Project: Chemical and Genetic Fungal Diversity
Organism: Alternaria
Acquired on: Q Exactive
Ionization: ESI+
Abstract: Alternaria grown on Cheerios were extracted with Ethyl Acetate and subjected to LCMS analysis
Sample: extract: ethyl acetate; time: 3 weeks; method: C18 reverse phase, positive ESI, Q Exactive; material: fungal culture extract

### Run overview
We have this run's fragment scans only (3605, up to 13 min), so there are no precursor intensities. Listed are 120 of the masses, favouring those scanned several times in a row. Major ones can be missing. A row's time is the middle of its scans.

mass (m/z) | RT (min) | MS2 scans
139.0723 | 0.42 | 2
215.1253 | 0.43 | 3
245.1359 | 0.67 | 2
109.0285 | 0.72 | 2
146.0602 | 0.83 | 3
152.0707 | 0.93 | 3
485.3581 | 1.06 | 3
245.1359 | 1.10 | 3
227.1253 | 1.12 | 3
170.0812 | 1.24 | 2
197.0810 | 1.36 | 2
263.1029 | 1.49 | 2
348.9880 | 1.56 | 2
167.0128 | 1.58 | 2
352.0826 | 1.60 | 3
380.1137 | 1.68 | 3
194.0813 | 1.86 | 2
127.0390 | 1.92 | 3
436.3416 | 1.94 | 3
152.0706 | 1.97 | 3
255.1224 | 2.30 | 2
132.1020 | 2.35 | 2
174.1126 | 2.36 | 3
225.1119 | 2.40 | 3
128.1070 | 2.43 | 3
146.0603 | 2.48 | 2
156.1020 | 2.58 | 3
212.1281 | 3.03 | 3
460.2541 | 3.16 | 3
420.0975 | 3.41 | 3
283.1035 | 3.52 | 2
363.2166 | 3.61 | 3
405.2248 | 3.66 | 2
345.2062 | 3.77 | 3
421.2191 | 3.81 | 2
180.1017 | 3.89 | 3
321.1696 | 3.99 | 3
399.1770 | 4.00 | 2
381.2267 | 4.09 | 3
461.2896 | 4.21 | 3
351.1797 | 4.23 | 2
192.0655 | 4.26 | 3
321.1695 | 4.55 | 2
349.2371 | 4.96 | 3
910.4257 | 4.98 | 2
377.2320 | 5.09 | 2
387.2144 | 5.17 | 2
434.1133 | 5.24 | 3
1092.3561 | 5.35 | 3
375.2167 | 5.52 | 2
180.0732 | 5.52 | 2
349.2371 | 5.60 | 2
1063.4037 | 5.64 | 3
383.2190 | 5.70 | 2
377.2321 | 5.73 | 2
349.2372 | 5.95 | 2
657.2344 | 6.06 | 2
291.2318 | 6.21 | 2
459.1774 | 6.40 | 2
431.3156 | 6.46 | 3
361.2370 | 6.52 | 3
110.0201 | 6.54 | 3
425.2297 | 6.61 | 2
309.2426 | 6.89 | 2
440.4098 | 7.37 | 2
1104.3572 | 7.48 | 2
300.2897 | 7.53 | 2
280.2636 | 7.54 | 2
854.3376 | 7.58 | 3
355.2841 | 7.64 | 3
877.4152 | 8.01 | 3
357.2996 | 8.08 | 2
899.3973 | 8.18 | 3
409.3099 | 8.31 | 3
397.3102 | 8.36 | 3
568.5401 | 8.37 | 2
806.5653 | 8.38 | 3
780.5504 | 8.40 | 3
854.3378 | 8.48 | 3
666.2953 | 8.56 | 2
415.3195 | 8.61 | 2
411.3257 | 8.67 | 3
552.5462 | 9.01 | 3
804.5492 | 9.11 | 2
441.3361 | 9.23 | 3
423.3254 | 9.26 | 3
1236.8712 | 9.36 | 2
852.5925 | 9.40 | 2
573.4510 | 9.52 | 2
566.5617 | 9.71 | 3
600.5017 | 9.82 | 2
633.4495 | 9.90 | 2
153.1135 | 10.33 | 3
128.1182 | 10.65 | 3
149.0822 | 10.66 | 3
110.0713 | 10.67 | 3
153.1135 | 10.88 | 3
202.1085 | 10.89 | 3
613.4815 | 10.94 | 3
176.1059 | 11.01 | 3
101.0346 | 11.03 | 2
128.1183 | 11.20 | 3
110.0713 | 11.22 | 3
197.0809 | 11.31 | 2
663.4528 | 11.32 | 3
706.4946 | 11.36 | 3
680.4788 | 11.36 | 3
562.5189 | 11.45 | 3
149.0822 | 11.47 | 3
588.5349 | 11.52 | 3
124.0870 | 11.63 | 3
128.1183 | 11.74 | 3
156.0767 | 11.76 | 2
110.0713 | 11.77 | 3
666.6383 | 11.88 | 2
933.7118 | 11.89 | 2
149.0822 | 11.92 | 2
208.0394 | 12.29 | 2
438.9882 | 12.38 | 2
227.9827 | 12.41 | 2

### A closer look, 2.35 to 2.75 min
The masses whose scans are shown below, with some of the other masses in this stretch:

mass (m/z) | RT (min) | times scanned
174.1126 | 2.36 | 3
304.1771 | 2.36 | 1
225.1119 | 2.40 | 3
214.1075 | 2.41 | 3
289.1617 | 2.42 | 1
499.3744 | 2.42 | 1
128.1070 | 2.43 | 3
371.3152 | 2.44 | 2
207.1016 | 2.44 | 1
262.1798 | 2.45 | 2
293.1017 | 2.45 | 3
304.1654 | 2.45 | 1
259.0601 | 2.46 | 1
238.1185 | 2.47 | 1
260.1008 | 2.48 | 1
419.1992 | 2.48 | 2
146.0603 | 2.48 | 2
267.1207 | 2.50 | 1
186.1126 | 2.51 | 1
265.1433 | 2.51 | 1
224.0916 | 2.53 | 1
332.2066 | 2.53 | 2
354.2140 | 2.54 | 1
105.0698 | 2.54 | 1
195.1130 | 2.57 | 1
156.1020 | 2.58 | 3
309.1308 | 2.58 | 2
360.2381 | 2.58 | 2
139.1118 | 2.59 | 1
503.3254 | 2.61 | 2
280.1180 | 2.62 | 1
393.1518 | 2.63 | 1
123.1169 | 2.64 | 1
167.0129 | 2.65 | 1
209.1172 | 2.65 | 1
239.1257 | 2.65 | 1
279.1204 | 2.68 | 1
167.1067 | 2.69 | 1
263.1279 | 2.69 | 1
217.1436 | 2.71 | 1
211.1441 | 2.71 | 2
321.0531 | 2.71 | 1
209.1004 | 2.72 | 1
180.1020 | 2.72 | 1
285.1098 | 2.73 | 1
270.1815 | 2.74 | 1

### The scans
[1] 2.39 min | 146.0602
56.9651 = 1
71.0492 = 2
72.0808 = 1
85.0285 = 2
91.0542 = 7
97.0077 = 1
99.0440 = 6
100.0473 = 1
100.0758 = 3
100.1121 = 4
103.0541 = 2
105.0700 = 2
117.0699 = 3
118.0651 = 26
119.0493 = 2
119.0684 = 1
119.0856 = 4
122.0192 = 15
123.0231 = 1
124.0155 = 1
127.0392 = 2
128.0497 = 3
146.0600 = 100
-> Ion formula probably C9H8NO+. Estimated probability 0.88.
Annotated peaks:
  91.0542: C7H7+ (C2HNO lost)
  103.0541: C8H7+ (HNCO lost)
  118.0651: C8H8N+ (CO lost)
  119.0493: C8H7O+ (HCN lost)
  128.0497: C9H6N+ (H2O lost)
  146.0600: C9H8NO+ (precursor)

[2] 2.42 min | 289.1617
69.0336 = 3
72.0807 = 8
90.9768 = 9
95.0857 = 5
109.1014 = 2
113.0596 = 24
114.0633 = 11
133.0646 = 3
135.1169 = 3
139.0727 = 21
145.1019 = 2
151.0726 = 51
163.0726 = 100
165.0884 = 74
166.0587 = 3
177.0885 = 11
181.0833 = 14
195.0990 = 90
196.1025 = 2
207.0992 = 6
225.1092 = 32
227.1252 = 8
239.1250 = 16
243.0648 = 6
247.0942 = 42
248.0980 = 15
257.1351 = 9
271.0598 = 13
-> C10H21N6O4+; most likely C10H20N6O4 as [M+H]+. No structure assigned.

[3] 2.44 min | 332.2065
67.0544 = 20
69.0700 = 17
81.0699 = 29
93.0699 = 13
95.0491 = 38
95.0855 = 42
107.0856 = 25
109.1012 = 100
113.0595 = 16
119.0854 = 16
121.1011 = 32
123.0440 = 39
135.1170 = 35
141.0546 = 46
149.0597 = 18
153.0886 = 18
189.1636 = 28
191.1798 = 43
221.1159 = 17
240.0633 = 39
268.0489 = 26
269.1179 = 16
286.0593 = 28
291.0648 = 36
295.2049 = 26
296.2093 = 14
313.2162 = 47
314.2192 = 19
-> C16H30NO6+; most likely C16H26O6 as [M+NH4]+. No structure assigned. Estimated probability 0.82.
Annotated peaks:
  67.0544: C5H7+
  69.0700: C5H9+
  81.0699: C6H9+
  93.0699: C7H9+
  95.0491: C6H7O+
  95.0855: C7H11+
  107.0856: C8H11+
  109.1012: C8H13+
  113.0595: C6H9O2+
  119.0854: C9H11+
  123.0440: C7H7O2+
  135.1170: C10H15+ (C6H15NO6 lost)
  141.0546: C7H9O3+ (C9H21NO3 lost)
  149.0597: C9H9O2+
  189.1636: C14H21+
  191.1798: C14H23+ (C2H7NO6 lost)

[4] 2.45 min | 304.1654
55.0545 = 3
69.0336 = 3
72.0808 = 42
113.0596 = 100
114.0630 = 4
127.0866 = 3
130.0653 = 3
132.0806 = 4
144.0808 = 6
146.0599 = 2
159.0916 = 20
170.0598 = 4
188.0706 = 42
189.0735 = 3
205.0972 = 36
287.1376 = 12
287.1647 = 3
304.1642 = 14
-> [M+H]+ of C16H21N3O3; probably Val-trp, CC(C)C(N)C(=O)NC(Cc1c[nH]c2ccccc12)C(=O)O or a near isomer. Estimated probability 0.79.
Annotated peaks:
  72.0808: C4H10N+
  113.0596: C6H9O2+ (C10H13N3O lost)
  132.0806: C9H10N+ (C7H12N2O3 lost)
  144.0808: C10H10N+ (C6H12N2O3 lost)
  159.0916: C10H11N2+ (C6H11NO3 lost)
  188.0706: C11H10NO2+ (C5H12N2O lost)
  205.0972: C11H13N2O2+ (C5H9NO lost)
  304.1642: C16H22N3O3+ (precursor)

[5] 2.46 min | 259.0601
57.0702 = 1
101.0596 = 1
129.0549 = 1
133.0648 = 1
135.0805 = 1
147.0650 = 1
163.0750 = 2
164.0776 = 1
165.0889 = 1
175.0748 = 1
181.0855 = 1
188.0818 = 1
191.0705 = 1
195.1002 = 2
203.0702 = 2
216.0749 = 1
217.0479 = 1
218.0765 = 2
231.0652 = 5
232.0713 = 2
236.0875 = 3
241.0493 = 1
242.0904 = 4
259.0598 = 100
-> Ion formula C14H11O5+; adduct and structure open. This scan alone may not settle the call.

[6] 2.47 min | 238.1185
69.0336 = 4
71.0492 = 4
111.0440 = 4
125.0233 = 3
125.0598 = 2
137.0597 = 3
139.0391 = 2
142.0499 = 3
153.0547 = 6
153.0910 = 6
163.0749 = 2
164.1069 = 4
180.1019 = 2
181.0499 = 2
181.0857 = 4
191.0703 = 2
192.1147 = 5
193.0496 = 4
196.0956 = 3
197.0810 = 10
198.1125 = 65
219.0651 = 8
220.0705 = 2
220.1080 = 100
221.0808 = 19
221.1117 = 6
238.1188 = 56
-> Ion formula probably C11H16N3O3+. This scan alone may not settle the call. Estimated probability 0.76.
Annotated peaks:
  69.0336: C4H5O+ (C7H11N3O2 lost)
  153.0547: C8H9O3+ (C3H7N3 lost)
  153.0910: C9H13O2+ (C2H3N3O lost)
  198.1125: C10H16NO3+ (CN2 lost)
  220.1080: C11H14N3O2+ (H2O lost)
  238.1188: C11H16N3O3+ (precursor)

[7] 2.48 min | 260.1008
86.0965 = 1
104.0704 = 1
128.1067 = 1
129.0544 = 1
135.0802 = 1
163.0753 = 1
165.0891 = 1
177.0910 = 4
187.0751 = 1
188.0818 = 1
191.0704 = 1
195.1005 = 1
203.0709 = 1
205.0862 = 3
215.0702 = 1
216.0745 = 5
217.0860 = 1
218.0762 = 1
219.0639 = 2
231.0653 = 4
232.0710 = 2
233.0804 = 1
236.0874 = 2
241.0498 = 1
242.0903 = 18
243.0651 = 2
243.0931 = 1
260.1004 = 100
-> Tentative formulas, best first: C11H15N3NaO3+, score 0.13; C6H19N3O6P+, score 0.11. Losses from the precursor: H2O to 242.0903. Fragments with one fitting formula: 135.0802 C9H11O+, 104.0704 C4H10NO2+.

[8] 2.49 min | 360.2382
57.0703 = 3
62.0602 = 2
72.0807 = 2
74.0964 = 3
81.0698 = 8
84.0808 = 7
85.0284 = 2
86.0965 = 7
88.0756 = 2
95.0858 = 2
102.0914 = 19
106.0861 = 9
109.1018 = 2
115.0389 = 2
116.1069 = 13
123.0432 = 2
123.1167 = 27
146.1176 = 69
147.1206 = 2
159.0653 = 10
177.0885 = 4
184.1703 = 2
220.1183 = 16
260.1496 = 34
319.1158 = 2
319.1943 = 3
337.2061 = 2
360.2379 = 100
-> C18H34NO6+; most likely C18H33NO6 as [M+H]+. No structure assigned. Estimated probability 0.95. Likely class: Fatty Acyls.
Candidates for C18H33NO6 [M+H]+, with the chance of each:
  COC(=O)CCC(=O)OCCOCCN1C(C)(C)CC(O)CC1(C)C (in silico) (13%)
  COC(=O)CCC(=O)OC1CC(C)(C)N(OCC(C)(C)O)C(C)(C)C1 (7%)
  other (80%)
Annotated peaks:
  57.0703: C4H9+
  74.0964: C4H12N+
  81.0698: C6H9+
  84.0808: C5H10N+
  86.0965: C5H12N+
  102.0914: C5H12NO+
  106.0861: C4H12NO2+
  116.1069: C6H14NO+
  123.1167: C9H15+
  146.1176: C7H16NO2+
  159.0653: C7H11O4+
  220.1183: C9H18NO5+ (C9H16O lost)
  260.1496: C12H22NO5+ (C6H12O lost)
  360.2379: C18H34NO6+ (precursor)

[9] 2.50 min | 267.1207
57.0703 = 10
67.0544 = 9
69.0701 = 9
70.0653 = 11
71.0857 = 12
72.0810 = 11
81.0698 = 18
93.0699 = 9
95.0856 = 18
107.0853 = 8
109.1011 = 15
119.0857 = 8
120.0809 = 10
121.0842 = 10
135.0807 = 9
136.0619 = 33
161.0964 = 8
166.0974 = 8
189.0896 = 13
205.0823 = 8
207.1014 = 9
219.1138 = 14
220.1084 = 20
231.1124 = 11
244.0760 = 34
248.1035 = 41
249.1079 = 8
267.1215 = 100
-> Fragments with one fitting formula: 166.0974 C8H12N3O+, 136.0619 C5H6N5+, 120.0809 C8H10N+, 109.1011 C8H13+, 107.0853 C8H11+, 95.0856 C7H11+, 93.0699 C7H9+, 81.0698 C6H9+, 72.0810 C4H10N+, 71.0857 C5H11+, 70.0653 C4H8N+, 69.0701 C5H9+, 67.0544 C5H7+, 57.0703 C4H9+. Often a marker: 136.0619 (protonated adenine), 120.0809 (phenylalanine immonium), 70.0653 (proline immonium); isomers are possible.

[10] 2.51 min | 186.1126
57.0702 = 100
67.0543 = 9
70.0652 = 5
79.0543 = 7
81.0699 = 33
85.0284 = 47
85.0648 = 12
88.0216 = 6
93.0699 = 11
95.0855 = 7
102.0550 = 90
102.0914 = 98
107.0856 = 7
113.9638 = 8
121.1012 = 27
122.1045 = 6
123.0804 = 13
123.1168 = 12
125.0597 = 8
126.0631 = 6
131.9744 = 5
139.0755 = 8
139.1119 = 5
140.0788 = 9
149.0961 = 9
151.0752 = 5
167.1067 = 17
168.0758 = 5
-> C9H16NO3+; most likely C9H15NO3 as [M+H]+. No structure assigned. Estimated probability 0.83.
Candidates for C9H15NO3 [M+H]+, with the chance of each:
  CC(=O)CC(=O)NC(=O)CC(C)C (in silico) (7%)
  2-methyl-N-(3-oxobutanoyl)butanamide, CCC(C)C(=O)NC(=O)CC(C)=O (6%)
  N-(3-oxobutanoyl)pentanamide, CCCCC(=O)NC(=O)CC(C)=O (4%)
  other (83%)
Annotated peaks:
  57.0702: C4H9+ (C5H7NO3 lost)
  67.0543: C5H7+ (C4H9NO3 lost)
  70.0652: C4H8N+ (C5H8O3 lost)
  79.0543: C6H7+ (C3H9NO3 lost)
  81.0699: C6H9+ (C3H7NO3 lost)
  85.0284: C4H5O2+ (C5H11NO lost)
  85.0648: C5H9O+ (C4H7NO2 lost)
  93.0699: C7H9+ (C2H7NO3 lost)
  95.0855: C7H11+ (C2H5NO3 lost)
  102.0550: C4H8NO2+ (C5H8O lost)
  102.0914: C5H12NO+ (C4H4O2 lost)
  107.0856: C8H11+ (CH5NO3 lost)
  123.0804: C8H11O+ (CH5NO2 lost)
  125.0597: C7H9O2+ (C2H7NO lost)
  139.0755: C8H11O2+ (CH5NO lost)
  151.0752: C9H11O2+ (H2O + NH3 lost)

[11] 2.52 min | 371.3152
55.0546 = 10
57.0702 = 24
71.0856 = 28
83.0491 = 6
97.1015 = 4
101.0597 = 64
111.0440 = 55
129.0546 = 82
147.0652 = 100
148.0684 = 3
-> Putatively Di(2-ethylhexyl) adipate (C22H42O4, [M+H]+): CCCCC(CC)COC(=O)CCCCC(=O)OCC(CC)CCCC. Compound class: Lipids and lipid-like molecules > Fatty Acyls.
Annotated peaks:
  55.0546: C4H7+
  57.0702: C4H9+ (piece *CCCC)
  71.0856: C5H11+
  83.0491: C5H7O+
  101.0597: C5H9O2+
  111.0440: C6H7O2+
  129.0546: C6H9O3+
  147.0652: C6H11O4+

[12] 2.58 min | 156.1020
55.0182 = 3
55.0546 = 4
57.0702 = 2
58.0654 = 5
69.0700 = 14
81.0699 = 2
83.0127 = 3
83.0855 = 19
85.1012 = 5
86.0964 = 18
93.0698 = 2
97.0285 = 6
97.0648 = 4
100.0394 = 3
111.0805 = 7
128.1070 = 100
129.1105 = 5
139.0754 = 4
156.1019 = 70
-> C8H14NO2+; most likely C8H13NO2 as [M+H]+. No structure assigned. Estimated probability 0.96.
Candidates for C8H13NO2 [M+H]+, with the chance of each:
  Bemegride, CCC1(C)CC(=O)NC(=O)C1 (9%)
  3-hydroxy-2-(2-methylpropyl)-1,2-dihydropyrrol-5-one, CC(C)CC1NC(=O)C=C1O (9%)
  3-butan-2-ylpyrrolidine-2,5-dione, CCC(C)C1CC(=O)NC1=O (9%)
  other (73%)
Annotated peaks:
  55.0546: C4H7+ (C4H7NO2 lost)
  58.0654: C3H8N+ (C5H6O2 lost)
  69.0700: C5H9+ (C3H5NO2 lost)
  83.0855: C6H11+ (C2H3NO2 lost)
  85.1012: C6H13+ (C2HNO2 lost)
  86.0964: C5H12N+ (C3H2O2 lost)
  97.0285: C5H5O2+ (C3H9N lost)
  97.0648: C6H9O+ (C2H5NO lost)
  111.0805: C7H11O+ (CH3NO lost)
  128.1070: C7H14NO+ (CO lost)
  156.1019: C8H14NO2+ (precursor)

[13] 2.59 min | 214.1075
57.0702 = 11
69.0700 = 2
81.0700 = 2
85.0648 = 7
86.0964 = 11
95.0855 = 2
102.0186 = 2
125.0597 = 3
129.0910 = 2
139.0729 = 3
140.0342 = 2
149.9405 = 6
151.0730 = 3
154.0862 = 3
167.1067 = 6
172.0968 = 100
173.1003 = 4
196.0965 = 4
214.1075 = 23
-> Ion formula C10H16NO4+; adduct and structure open. Estimated probability 1.00.
Annotated peaks:
  57.0702: C4H9+ (C6H7NO4 lost)
  85.0648: C5H9O+ (C5H7NO3 lost)
  86.0964: C5H12N+ (C5H4O4 lost)
  172.0968: C8H14NO3+ (C2H2O lost)
  214.1075: C10H16NO4+ (precursor)

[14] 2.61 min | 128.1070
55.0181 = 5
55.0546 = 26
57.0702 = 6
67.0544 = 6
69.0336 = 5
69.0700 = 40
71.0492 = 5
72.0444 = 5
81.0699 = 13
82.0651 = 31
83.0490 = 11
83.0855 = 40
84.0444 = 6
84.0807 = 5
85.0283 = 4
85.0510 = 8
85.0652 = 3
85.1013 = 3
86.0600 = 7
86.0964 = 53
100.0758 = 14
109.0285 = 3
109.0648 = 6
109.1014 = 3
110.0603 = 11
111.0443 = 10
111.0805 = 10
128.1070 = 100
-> Ion formula C7H14NO+; adduct and structure open. Estimated probability 1.00.
Candidates, with the chance of each:
  3-Amino-5-methylhexanoic acid, CC(C)CC(N)CC(=O)O as [M+H-H2O]+ (24%)
  4-butylazetidin-2-one, CCCCC1CC(=O)N1 as [M+H]+ (5%)
  3-Amino-4-methylhexanoic acid, CCC(C)C(N)CC(=O)O as [M+H-H2O]+ (4%)
  4-(2-methylpropyl)azetidin-2-one, CC(C)CC1CC(=O)N1 as [M+H]+ (3%)
  other (64%)
Annotated peaks:
  55.0181: C3H3O+ (C4H11N lost)
  55.0546: C4H7+ (C3H7NO lost)
  57.0702: C4H9+ (C3H5NO lost)
  67.0544: C5H7+ (C2H7NO lost)
  69.0336: C4H5O+ (C3H9N lost)
  69.0700: C5H9+ (C2H5NO lost)
  71.0492: C4H7O+ (C3H7N lost)
  72.0444: C3H6NO+ (C4H8 lost)
  81.0699: C6H9+ (CH5NO lost)
  82.0651: C5H8N+ (C2H6O lost)
  83.0490: C5H7O+ (C2H7N lost)
  83.0855: C6H11+ (CH3NO lost)
  84.0444: C4H6NO+ (C3H8 lost)
  84.0807: C5H10N+ (C2H4O lost)
  85.0652: C5H9O+ (C2H5N lost)
  85.1013: C6H13+ (HNCO lost)
  86.0600: C4H8NO+ (C3H6 lost)
  86.0964: C5H12N+ (C2H2O lost)
  100.0758: C5H10NO+ (C2H4 lost)
  111.0805: C7H11O+ (NH3 lost)
  128.1070: C7H14NO+ (precursor)

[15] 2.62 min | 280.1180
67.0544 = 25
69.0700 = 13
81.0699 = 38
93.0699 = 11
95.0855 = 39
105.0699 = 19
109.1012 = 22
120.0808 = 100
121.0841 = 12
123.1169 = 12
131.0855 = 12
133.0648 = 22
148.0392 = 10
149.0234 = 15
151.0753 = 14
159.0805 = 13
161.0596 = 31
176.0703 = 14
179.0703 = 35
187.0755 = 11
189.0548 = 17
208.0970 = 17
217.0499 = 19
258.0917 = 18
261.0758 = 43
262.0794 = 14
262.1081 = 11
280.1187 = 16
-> Ion formula probably C14H18NO5+. Estimated probability 0.76.
Annotated peaks:
  67.0544: C5H7+
  69.0700: C5H9+
  81.0699: C6H9+ (C8H9NO5 lost)
  93.0699: C7H9+ (C7H9NO5 lost)
  95.0855: C7H11+ (C7H7NO5 lost)
  105.0699: C8H9+ (C6H9NO5 lost)
  109.1012: C8H13+ (C6H5NO5 lost)
  120.0808: C8H10N+ (C6H8O5 lost)
  123.1169: C9H15+ (C5H3NO5 lost)
  131.0855: C10H11+ (C4H7NO5 lost)
  133.0648: C9H9O+ (C5H9NO4 lost)
  148.0392: C8H6NO2+ (C6H12O3 lost)
  149.0234: C8H5O3+ (C6H13NO2 lost)
  151.0753: C9H11O2+ (C5H7NO3 lost)
  159.0805: C11H11O+ (C3H7NO4 lost)
  161.0596: C10H9O2+ (C4H9NO3 lost)
  176.0703: C10H10NO2+ (C4H8O3 lost)
  179.0703: C10H11O3+ (C4H7NO2 lost)
  187.0755: C12H11O2+ (C2H7NO3 lost)
  189.0548: C11H9O3+ (C3H9NO2 lost)
  208.0970: C11H14NO3+ (C3H4O2 lost)
  217.0499: C12H9O4+
  262.1081: C14H16NO4+ (H2O lost)
  280.1187: C14H18NO5+ (precursor)

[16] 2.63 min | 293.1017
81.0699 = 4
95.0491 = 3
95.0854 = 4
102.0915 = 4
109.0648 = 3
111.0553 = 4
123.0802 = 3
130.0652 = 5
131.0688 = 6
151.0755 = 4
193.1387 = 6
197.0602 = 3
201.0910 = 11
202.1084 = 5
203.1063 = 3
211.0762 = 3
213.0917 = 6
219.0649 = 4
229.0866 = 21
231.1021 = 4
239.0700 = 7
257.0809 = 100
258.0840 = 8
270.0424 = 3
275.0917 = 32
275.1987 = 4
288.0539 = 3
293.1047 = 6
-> Level 3: C15H16O6 | [M+H]+ | Altenuene or isomer | Oc1cc(OC)cc2c1C(=O)OC1(C)CC(O)C(O)C=C21.
Annotated peaks:
  197.0602: C13H9O2+
  201.0910: C13H13O2+ (C2H4O4 lost)
  203.1063: C13H15O2+ (C2H2O4 lost)
  211.0762: C14H11O2+
  213.0917: C14H13O2+ (CH4O4 lost)
  229.0866: C14H13O3+ (CH2O2 + H2O lost)
  231.1021: C14H15O3+ (CH2O3 lost)
  239.0700: C15H11O3+ (3 H2O lost)
  257.0809: C15H13O4+ (2 H2O lost)
  275.0917: C15H15O5+ (H2O lost)
  293.1047: C15H17O6+ (precursor)

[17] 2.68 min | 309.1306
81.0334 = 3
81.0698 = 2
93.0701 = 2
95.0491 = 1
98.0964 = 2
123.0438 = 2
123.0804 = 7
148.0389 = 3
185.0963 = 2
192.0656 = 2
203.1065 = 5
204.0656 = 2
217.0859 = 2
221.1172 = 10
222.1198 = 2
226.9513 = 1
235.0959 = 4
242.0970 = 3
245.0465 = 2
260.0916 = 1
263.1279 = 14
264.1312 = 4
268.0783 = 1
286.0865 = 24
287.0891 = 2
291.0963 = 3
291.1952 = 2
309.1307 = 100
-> Ion formula probably C14H22NaO6+. The call may need more than this one scan.

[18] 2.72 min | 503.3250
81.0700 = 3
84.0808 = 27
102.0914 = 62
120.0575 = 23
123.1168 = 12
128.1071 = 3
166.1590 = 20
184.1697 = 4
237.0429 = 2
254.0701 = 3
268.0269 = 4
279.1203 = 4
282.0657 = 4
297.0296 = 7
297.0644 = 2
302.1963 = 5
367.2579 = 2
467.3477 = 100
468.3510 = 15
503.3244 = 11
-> Losses from the precursor: HCl to 467.3477. Fragments with one fitting formula: 166.1590 C11H20N+, 123.1168 C9H15+, 102.0914 C5H12NO+, 84.0808 C5H10N+. Often a marker: 84.0808 (lysine or pipecolate immonium); isomers are possible.

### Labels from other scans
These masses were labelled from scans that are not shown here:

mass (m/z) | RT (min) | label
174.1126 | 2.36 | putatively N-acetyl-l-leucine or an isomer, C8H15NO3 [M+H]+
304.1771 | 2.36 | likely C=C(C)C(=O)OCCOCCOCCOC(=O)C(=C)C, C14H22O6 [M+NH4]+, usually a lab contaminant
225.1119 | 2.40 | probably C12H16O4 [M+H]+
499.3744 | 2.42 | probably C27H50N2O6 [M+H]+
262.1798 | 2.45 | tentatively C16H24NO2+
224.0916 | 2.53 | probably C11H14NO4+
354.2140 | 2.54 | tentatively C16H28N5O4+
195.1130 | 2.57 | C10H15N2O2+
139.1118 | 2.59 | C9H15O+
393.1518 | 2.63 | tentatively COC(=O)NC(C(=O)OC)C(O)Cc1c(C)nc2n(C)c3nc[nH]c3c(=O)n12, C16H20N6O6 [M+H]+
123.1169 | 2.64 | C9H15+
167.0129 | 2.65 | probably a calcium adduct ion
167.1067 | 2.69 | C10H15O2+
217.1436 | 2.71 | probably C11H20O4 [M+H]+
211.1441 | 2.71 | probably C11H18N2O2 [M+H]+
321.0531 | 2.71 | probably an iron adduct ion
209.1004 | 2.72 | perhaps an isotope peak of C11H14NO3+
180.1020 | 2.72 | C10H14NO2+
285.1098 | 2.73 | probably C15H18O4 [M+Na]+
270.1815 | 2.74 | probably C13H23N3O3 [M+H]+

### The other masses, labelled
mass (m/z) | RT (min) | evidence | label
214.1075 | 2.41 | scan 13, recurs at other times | C10H16NO4+ (perhaps background, or a peak's tail)
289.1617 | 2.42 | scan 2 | probably C10H20N6O4 [M+H]+
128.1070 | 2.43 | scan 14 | C7H14NO+
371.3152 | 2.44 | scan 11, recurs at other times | putatively Di(2-ethylhexyl) adipate, C22H42O4 [M+H]+, usually a lab contaminant (perhaps background, or a peak's tail)
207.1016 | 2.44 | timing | probably [M+H-H2O]+ of the molecule that gives 225.1119 (C12H16O4)
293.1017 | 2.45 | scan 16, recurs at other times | tentatively Altenuene or an isomer, C15H16O6 [M+H]+ (perhaps background, or a peak's tail)
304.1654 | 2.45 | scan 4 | likely Val-trp or an isomer, C16H21N3O3 [M+H]+
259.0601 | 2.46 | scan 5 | probably C14H11O5+
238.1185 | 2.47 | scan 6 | tentatively C11H16N3O3+
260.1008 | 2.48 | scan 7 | no label
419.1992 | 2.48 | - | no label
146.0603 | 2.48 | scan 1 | tentatively C9H8NO+
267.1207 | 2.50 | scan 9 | no label
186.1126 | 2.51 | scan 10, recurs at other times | probably C9H15NO3 [M+H]+ (perhaps background, or a peak's tail)
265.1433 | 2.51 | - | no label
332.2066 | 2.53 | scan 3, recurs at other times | probably C16H26O6 [M+NH4]+ (perhaps background, or a peak's tail)
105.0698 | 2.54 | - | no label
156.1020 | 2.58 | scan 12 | probably C8H13NO2 [M+H]+
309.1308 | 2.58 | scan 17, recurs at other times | tentatively C14H22NaO6+ (perhaps background, or a peak's tail)
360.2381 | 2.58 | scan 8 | probably C18H33NO6 [M+H]+
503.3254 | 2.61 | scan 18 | no label
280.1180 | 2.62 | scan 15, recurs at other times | tentatively C14H18NO5+ (perhaps background, or a peak's tail)
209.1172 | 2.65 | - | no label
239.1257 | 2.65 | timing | probably [M+Na]+ of the molecule that gives 217.1436 (C11H20O4)
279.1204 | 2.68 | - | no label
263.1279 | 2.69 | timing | probably [M+H]+ of the molecule that gives 285.1098 (C15H18O4)

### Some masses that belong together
- At 2.40 min, 2 masses probably come from one molecule, C12H16O4: 225.1119 [M+H]+ and 207.1016 [M+H-H2O]+.
- At 2.71 min, 2 masses probably come from one molecule, C11H20O4: 217.1436 [M+H]+ and 239.1257 [M+Na]+.
- At 2.73 min, 2 masses probably come from one molecule, C15H18O4: 285.1098 [M+Na]+ and 263.1279 [M+H]+.